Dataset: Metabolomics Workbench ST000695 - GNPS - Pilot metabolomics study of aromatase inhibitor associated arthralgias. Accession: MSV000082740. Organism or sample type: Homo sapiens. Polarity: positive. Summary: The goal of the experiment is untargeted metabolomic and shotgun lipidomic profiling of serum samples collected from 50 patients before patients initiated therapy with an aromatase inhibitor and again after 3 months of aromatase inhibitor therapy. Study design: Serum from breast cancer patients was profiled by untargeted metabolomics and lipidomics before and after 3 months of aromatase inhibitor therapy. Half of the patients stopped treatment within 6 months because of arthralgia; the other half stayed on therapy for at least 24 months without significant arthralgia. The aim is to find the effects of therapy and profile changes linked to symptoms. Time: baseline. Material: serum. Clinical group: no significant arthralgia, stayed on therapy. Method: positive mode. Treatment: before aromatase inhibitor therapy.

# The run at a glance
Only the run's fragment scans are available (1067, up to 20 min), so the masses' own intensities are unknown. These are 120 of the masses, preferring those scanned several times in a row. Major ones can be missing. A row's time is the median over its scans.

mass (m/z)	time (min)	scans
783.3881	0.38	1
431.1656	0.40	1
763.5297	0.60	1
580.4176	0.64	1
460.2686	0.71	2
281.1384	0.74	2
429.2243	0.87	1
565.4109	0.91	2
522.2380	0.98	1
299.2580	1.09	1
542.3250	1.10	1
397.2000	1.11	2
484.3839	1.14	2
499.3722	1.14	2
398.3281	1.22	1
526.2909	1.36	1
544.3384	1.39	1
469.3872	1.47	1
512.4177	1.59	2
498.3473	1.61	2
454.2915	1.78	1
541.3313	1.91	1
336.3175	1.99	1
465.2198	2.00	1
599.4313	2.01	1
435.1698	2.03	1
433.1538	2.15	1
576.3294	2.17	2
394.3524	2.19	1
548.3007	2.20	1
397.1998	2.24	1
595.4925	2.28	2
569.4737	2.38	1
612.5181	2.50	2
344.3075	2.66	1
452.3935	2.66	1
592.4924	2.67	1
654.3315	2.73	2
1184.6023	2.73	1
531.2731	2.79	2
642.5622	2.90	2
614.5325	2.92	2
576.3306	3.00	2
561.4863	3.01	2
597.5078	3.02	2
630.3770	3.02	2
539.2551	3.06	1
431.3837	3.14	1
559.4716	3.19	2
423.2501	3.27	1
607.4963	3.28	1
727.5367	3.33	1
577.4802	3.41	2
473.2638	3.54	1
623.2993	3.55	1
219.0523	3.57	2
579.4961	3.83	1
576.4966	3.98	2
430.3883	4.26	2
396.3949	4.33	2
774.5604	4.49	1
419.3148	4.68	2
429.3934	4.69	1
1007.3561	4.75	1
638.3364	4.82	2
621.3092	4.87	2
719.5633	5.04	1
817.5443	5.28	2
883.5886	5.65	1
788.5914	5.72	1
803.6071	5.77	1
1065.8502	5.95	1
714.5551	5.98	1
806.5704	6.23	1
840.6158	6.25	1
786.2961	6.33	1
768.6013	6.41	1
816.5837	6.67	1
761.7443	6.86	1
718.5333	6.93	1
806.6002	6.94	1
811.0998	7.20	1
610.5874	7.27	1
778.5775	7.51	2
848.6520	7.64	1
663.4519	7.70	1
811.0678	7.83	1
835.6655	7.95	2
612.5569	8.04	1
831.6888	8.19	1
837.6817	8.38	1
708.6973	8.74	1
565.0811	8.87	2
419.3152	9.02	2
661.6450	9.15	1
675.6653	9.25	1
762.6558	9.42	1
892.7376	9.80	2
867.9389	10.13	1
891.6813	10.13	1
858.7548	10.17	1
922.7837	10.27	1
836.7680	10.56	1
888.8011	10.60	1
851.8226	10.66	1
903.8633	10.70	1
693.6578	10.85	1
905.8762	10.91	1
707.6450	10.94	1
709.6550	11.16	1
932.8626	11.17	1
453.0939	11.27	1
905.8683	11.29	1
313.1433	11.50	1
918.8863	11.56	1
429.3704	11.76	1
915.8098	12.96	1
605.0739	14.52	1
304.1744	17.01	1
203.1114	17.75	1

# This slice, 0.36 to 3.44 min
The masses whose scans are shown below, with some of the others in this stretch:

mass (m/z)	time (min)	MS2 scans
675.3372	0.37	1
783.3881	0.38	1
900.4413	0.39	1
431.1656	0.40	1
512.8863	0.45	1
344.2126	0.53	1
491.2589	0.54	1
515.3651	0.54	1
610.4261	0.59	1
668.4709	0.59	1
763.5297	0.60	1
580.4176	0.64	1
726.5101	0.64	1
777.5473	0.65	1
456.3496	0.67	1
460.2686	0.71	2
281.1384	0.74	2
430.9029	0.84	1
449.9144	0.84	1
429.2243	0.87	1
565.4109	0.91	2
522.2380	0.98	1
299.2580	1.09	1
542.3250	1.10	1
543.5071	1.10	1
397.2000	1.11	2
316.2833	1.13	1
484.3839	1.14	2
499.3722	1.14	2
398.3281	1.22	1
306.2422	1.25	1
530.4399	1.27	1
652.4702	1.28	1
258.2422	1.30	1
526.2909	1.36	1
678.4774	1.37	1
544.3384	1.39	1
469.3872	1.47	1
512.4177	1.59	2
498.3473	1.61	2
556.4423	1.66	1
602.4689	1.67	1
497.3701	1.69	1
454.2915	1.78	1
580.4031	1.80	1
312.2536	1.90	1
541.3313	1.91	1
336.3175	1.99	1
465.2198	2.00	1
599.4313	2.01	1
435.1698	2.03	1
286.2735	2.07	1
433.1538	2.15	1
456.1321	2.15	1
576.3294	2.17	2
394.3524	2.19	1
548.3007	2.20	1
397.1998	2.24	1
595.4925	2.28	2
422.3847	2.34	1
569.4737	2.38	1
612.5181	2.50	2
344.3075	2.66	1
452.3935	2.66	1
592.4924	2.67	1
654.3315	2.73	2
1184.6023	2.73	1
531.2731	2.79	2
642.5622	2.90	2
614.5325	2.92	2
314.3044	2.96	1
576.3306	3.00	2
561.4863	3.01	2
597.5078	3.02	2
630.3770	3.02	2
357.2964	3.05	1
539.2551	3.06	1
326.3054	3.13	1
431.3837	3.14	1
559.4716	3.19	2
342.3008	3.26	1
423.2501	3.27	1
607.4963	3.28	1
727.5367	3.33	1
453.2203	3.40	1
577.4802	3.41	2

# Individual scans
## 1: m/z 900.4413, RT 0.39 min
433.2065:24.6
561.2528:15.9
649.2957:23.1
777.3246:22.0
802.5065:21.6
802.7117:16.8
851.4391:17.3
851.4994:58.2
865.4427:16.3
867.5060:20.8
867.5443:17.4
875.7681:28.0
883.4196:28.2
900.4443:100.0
Precursor loses NH3 to 883.4196. No confident formula. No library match.

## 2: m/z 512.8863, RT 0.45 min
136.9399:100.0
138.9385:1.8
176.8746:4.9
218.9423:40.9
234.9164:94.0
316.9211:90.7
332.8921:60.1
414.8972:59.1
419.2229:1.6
Likely inorganic or metal-containing ion.

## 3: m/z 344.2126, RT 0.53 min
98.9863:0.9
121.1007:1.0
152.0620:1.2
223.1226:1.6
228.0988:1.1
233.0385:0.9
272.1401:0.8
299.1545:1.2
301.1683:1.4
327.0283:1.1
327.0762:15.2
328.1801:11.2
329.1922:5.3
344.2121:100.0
Best ion formula, uncertain: C23H26N3+.

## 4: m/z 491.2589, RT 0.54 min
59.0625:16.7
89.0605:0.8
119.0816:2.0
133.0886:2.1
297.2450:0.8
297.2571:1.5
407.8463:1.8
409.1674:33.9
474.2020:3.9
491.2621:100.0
Best ion formula, uncertain: C22H39N2O10+. Another ion of the same compound would help confirm this.

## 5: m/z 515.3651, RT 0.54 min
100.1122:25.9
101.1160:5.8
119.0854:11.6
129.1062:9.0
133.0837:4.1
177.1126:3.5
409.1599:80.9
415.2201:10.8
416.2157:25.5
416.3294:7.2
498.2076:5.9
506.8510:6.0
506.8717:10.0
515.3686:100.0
Low-mass fragments fit 119.0854 C9H11+, 100.1122 C6H14N+. No confident formula. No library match.

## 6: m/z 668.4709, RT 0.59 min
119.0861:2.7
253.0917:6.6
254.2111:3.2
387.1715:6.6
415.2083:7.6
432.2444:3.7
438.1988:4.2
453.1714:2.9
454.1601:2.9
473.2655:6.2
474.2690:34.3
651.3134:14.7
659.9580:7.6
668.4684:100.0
Low-mass fragments fit 119.0861 C9H11+. No confident formula. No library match.

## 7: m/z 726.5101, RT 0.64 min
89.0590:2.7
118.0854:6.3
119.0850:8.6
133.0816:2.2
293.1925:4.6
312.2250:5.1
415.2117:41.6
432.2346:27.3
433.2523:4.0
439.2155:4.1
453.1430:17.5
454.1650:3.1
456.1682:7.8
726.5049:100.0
Low-mass fragments fit 118.0854 C5H12NO2+, 89.0590 C4H9O2+. No confident formula. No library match.

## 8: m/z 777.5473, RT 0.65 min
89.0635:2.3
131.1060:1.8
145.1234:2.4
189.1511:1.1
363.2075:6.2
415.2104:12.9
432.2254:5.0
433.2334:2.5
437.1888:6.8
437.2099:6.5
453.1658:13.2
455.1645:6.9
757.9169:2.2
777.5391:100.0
Low-mass fragments fit 145.1234 C8H17O2+. No confident formula. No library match.

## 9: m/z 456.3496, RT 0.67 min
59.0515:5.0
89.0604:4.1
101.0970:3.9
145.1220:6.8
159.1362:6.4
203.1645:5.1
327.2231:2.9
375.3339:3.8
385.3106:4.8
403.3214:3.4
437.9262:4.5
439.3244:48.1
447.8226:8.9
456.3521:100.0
Precursor loses NH3 to 439.3244. Low-mass fragments fit 101.0970 C6H13O+, 89.0604 C4H9O2+. No confident formula. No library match.

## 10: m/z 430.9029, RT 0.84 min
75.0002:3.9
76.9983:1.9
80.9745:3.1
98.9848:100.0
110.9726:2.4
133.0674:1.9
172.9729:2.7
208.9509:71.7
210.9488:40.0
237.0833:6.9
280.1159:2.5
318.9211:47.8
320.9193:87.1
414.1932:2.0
Likely inorganic or metal-containing ion.

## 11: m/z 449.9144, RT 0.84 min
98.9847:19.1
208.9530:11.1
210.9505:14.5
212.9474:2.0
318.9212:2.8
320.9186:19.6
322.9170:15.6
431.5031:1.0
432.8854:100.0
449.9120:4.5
Likely inorganic or metal-containing ion.

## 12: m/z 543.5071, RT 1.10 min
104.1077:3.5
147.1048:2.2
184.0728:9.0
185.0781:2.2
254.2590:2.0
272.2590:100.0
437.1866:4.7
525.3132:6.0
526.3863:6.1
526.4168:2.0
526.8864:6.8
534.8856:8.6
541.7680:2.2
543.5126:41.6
Possibly a dimer of the ion at 272.2590. Tentative formulas, best first: C32H67N2O4+, score 0.35. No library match.

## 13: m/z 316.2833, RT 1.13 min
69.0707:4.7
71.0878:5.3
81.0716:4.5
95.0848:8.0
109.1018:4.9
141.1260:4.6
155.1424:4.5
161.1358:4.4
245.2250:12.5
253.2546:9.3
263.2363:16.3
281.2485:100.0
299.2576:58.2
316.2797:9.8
Ion C18H38NO3+, likely [M+NH4]+ of C18H34O3; structure open. Likely class: Fatty Acyls.
Fragment ions: 299.2576 = C18H35O3+; 281.2485 = C18H33O2+; 263.2363 = C18H31O+; 253.2546 = C17H33O+; 245.2250 = C18H29+; 155.1424 = C10H19O+; 109.1018 = C8H13+; 95.0848 = C7H11+; 69.0707 = C5H9+
Structure candidates for C18H34O3 [M+NH4]+, most likely first: 19% 10-Oxooctadecanoic acid, CCCCCCCCC(=O)CCCCCCCCC(=O)O; 13% FA 18:1+1O, CCCCCCCCC1OC1CCCCCCCC(=O)O; 10% 9-Oxooctadecanoic acid, CCCCCCCCCC(=O)CCCCCCCC(=O)O; 3% 8-oxo-octadecanoic acid, CCCCCCCCCCC(=O)CCCCCCC(=O)O; 3% 12-Oxooctadecanoic acid, CCCCCCC(=O)CCCCCCCCCCC(=O)O; 52% not listed

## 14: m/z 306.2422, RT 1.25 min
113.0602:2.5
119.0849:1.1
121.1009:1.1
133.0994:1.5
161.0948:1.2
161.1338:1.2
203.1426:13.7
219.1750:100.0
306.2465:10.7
Ion formula C19H32NO2+; adduct and structure open. Likely class: Benzene and substituted derivatives.
Fragment ions: 306.2465 = precursor; 219.1750 = C15H23O+; 203.1426 = C14H19O+

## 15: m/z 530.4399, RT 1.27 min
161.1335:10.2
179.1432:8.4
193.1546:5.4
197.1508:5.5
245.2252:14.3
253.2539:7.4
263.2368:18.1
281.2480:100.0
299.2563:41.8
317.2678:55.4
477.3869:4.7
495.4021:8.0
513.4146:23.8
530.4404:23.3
Ion C30H60NO6+, likely [M+NH4]+ of C30H56O6; structure open.
Fragment ions: 530.4404 = precursor; 513.4146 = C30H57O6+; 495.4021 = C30H55O5+; 317.2678 = C18H37O4+; 299.2563 = C18H35O3+; 281.2480 = C18H33O2+; 263.2368 = C18H31O+; 253.2539 = C17H33O+; 245.2252 = C18H29+; 179.1432 = C12H19O+; 161.1335 = C12H17+

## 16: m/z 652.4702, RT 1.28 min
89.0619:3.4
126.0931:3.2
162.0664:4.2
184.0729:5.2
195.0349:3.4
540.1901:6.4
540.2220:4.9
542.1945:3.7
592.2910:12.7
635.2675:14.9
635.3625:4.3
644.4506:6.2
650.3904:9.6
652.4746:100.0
No confident formula. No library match.

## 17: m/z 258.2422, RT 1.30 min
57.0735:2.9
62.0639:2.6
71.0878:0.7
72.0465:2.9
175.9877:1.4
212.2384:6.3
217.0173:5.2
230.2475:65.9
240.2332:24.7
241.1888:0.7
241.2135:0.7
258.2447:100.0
Ion C15H32NO2+, likely [M+H]+ of C15H31NO2; structure open.
Fragment ions: 258.2447 = precursor; 240.2332 = C15H30NO+; 230.2475 = C14H32NO+; 212.2384 = C14H30N+

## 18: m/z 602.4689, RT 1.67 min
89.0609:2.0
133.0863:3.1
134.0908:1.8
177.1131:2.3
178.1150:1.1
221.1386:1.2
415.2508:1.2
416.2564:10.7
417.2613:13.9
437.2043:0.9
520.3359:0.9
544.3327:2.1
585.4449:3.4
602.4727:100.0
Precursor loses NH3 to 585.4449. Low-mass fragments fit 89.0609 C4H9O2+. No confident formula. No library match.

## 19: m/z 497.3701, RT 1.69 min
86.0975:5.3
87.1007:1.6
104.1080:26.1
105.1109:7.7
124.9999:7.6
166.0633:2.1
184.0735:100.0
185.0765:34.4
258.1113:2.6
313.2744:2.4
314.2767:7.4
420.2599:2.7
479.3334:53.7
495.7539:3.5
Low-mass fragments fit 104.1080 C5H14NO+, 86.0975 C5H12N+. Commonly read as 104.1080 (choline), though other structures fit. No confident formula. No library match.

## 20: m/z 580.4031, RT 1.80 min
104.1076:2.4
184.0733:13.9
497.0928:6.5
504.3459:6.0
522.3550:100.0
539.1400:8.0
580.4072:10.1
Best ion formula, uncertain: C27H59NNaO10+. Another ion of the same compound would help confirm this. Some main peaks are unassigned, so the spectrum may be mixed.

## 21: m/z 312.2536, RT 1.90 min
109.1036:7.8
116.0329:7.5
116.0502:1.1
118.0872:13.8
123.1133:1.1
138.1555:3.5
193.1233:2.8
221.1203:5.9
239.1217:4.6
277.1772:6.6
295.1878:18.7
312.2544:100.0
Best ion formula, uncertain: C18H34NO3+. The call may need more than this one scan.

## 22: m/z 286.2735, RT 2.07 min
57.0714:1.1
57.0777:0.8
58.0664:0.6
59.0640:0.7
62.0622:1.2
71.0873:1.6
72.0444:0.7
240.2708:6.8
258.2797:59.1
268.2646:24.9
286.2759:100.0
Ion C17H36NO2+, likely [M+H]+ of C17H35NO2; structure open.
Fragment ions: 286.2759 = precursor; 268.2646 = C17H34NO+; 258.2797 = C16H36NO+

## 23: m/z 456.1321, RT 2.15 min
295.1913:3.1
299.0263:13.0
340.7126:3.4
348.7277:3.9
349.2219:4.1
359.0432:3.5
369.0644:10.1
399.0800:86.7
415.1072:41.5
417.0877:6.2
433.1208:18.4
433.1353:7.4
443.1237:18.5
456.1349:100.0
Tentative formulas, best first: C20H26NO9S+, score 0.20. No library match.

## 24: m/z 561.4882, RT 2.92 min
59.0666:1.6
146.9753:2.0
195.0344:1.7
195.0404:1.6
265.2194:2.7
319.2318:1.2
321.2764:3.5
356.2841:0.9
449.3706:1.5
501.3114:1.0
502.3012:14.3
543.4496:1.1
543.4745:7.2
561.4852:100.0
Best ion formula, uncertain: C36H65O4+.

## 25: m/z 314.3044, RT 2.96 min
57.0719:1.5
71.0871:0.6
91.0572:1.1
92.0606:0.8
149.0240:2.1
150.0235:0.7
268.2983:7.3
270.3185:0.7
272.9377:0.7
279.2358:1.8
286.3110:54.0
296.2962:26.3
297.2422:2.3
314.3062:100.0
Ion C19H40NO2+, likely [M+H]+ of C19H39NO2; structure open.
Fragment ions: 314.3062 = precursor; 296.2962 = C19H38NO+; 286.3110 = C18H40NO+; 268.2983 = C18H38N+

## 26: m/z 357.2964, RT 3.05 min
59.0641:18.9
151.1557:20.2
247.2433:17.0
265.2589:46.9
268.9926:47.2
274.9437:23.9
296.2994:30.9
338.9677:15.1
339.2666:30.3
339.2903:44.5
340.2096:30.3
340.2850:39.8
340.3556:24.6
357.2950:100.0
No confident formula. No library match.

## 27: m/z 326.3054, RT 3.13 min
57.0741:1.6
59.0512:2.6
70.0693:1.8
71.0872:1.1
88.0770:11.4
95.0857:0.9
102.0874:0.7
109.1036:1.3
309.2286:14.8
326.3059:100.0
Ion formula C20H40NO2+; adduct and structure open. A better scan would help confirm this.

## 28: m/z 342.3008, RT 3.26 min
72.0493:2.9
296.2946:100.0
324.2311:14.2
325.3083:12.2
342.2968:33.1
[M+H]+ of C20H39NO3; a weak lead is CCCCCCCCCCCCCCCN1CC(O)CC1C(=O)O or something close to it.
Fragment ions: 342.2968 = precursor; 296.2946 = C19H38NO+

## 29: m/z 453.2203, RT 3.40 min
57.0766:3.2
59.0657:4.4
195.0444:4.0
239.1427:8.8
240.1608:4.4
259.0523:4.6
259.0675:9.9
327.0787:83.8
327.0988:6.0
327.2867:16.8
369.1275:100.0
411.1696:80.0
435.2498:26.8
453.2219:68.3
[M+H]+ of C27H33O4P; a weak lead is Tris(4-isopropylphenyl) phosphate, CC(C)c1ccc(OP(=O)(Oc2ccc(C(C)C)cc2)Oc2ccc(C(C)C)cc2)cc1 or something close to it.
Fragment ions: 453.2219 = precursor; 411.1696 = C24H28O4P+; 369.1275 = C21H22O4P+; 327.0787 = C18H16O4P+; 259.0523 = C14H12O3P+
Structure candidates for C27H33O4P [M+H]+, most likely first: 43% Tris(4-isopropylphenyl) phosphate, CC(C)c1ccc(OP(=O)(Oc2ccc(C(C)C)cc2)Oc2ccc(C(C)C)cc2)cc1; 12% Tris(2-isopropylphenyl) phosphate, CC(C)c1ccccc1OP(=O)(Oc1ccccc1C(C)C)Oc1ccccc1C(C)C; 4% tris(3-propan-2-ylphenyl) phosphate, CC(C)c1cccc(OP(=O)(Oc2cccc(C(C)C)c2)Oc2cccc(C(C)C)c2)c1; 3% tris(4-propylphenyl) phosphate, CCCc1ccc(OP(=O)(Oc2ccc(CCC)cc2)Oc2ccc(CCC)cc2)cc1; 3% tris(2-propylphenyl) phosphate, CCCc1ccccc1OP(=O)(Oc1ccccc1CCC)Oc1ccccc1CCC; 35% not listed

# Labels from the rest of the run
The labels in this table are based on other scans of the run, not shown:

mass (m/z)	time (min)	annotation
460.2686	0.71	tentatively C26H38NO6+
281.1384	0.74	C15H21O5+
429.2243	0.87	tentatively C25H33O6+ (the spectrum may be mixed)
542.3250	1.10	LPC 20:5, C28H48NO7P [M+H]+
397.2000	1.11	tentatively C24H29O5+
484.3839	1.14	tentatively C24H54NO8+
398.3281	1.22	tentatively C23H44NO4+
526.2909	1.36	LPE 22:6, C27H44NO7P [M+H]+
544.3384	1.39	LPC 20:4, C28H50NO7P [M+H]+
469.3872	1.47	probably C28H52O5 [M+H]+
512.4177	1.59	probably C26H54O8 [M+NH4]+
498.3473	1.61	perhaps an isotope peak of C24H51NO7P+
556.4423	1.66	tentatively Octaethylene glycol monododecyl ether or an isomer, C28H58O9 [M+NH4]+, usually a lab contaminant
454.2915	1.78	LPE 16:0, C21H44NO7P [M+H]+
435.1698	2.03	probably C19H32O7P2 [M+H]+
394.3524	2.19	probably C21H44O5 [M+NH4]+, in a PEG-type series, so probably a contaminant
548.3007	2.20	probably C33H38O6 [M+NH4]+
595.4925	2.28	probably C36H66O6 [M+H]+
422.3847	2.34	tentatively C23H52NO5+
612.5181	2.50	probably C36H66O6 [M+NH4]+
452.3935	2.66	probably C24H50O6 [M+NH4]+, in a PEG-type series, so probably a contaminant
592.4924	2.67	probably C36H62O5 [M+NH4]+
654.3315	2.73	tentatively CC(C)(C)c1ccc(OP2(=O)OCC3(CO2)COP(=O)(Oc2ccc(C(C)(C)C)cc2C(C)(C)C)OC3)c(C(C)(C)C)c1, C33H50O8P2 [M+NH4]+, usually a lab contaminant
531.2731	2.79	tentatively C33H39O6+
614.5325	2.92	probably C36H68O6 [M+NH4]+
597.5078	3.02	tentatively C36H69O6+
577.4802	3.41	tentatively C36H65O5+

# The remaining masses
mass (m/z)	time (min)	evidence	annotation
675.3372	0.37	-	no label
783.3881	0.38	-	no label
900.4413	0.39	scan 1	no label
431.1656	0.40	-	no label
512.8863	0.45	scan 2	probably an inorganic or metal-containing ion
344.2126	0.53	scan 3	tentatively C23H26N3+
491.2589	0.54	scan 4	tentatively C22H39N2O10+
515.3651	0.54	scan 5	no label
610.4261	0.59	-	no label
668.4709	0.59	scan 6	no label
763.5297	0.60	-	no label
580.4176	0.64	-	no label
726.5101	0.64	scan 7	no label
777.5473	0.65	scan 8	no label
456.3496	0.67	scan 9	no label
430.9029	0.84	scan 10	probably an inorganic or metal-containing ion
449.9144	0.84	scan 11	probably an inorganic or metal-containing ion
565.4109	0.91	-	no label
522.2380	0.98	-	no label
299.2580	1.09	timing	probably [M+H]+ of the molecule that gives 316.2833 (C18H34O3)
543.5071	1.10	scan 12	no label
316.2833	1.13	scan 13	probably C18H34O3 [M+NH4]+
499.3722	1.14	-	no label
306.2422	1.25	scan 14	C19H32NO2+
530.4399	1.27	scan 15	probably C30H56O6 [M+NH4]+
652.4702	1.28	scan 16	no label
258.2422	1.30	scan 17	probably C15H31NO2 [M+H]+
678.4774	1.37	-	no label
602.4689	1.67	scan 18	no label
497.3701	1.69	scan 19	no label
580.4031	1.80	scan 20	tentatively C27H59NNaO10+ (the spectrum may be mixed)
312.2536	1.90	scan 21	tentatively C18H34NO3+
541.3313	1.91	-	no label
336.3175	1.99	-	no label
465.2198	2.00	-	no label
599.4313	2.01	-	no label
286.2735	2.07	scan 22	probably C17H35NO2 [M+H]+
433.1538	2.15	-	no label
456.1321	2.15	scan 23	no label
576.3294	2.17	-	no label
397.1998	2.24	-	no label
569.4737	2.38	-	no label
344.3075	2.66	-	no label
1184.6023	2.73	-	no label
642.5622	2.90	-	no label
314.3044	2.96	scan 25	probably C19H39NO2 [M+H]+
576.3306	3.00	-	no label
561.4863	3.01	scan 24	tentatively C36H65O4+
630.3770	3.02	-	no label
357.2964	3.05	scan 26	no label
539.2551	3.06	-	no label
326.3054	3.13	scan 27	probably C20H40NO2+
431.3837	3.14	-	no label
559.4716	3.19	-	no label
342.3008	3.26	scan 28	tentatively CCCCCCCCCCCCCCCN1CC(O)CC1C(=O)O or an isomer, C20H39NO3 [M+H]+
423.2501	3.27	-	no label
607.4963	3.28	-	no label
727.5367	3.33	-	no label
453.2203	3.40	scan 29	tentatively Tris(4-isopropylphenyl) phosphate or an isomer, C27H33O4P [M+H]+, usually a lab contaminant

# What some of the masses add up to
- At 1.13 min, 2 masses probably come from one molecule, C18H34O3: 316.2833 [M+NH4]+ and 299.2580 [M+H]+.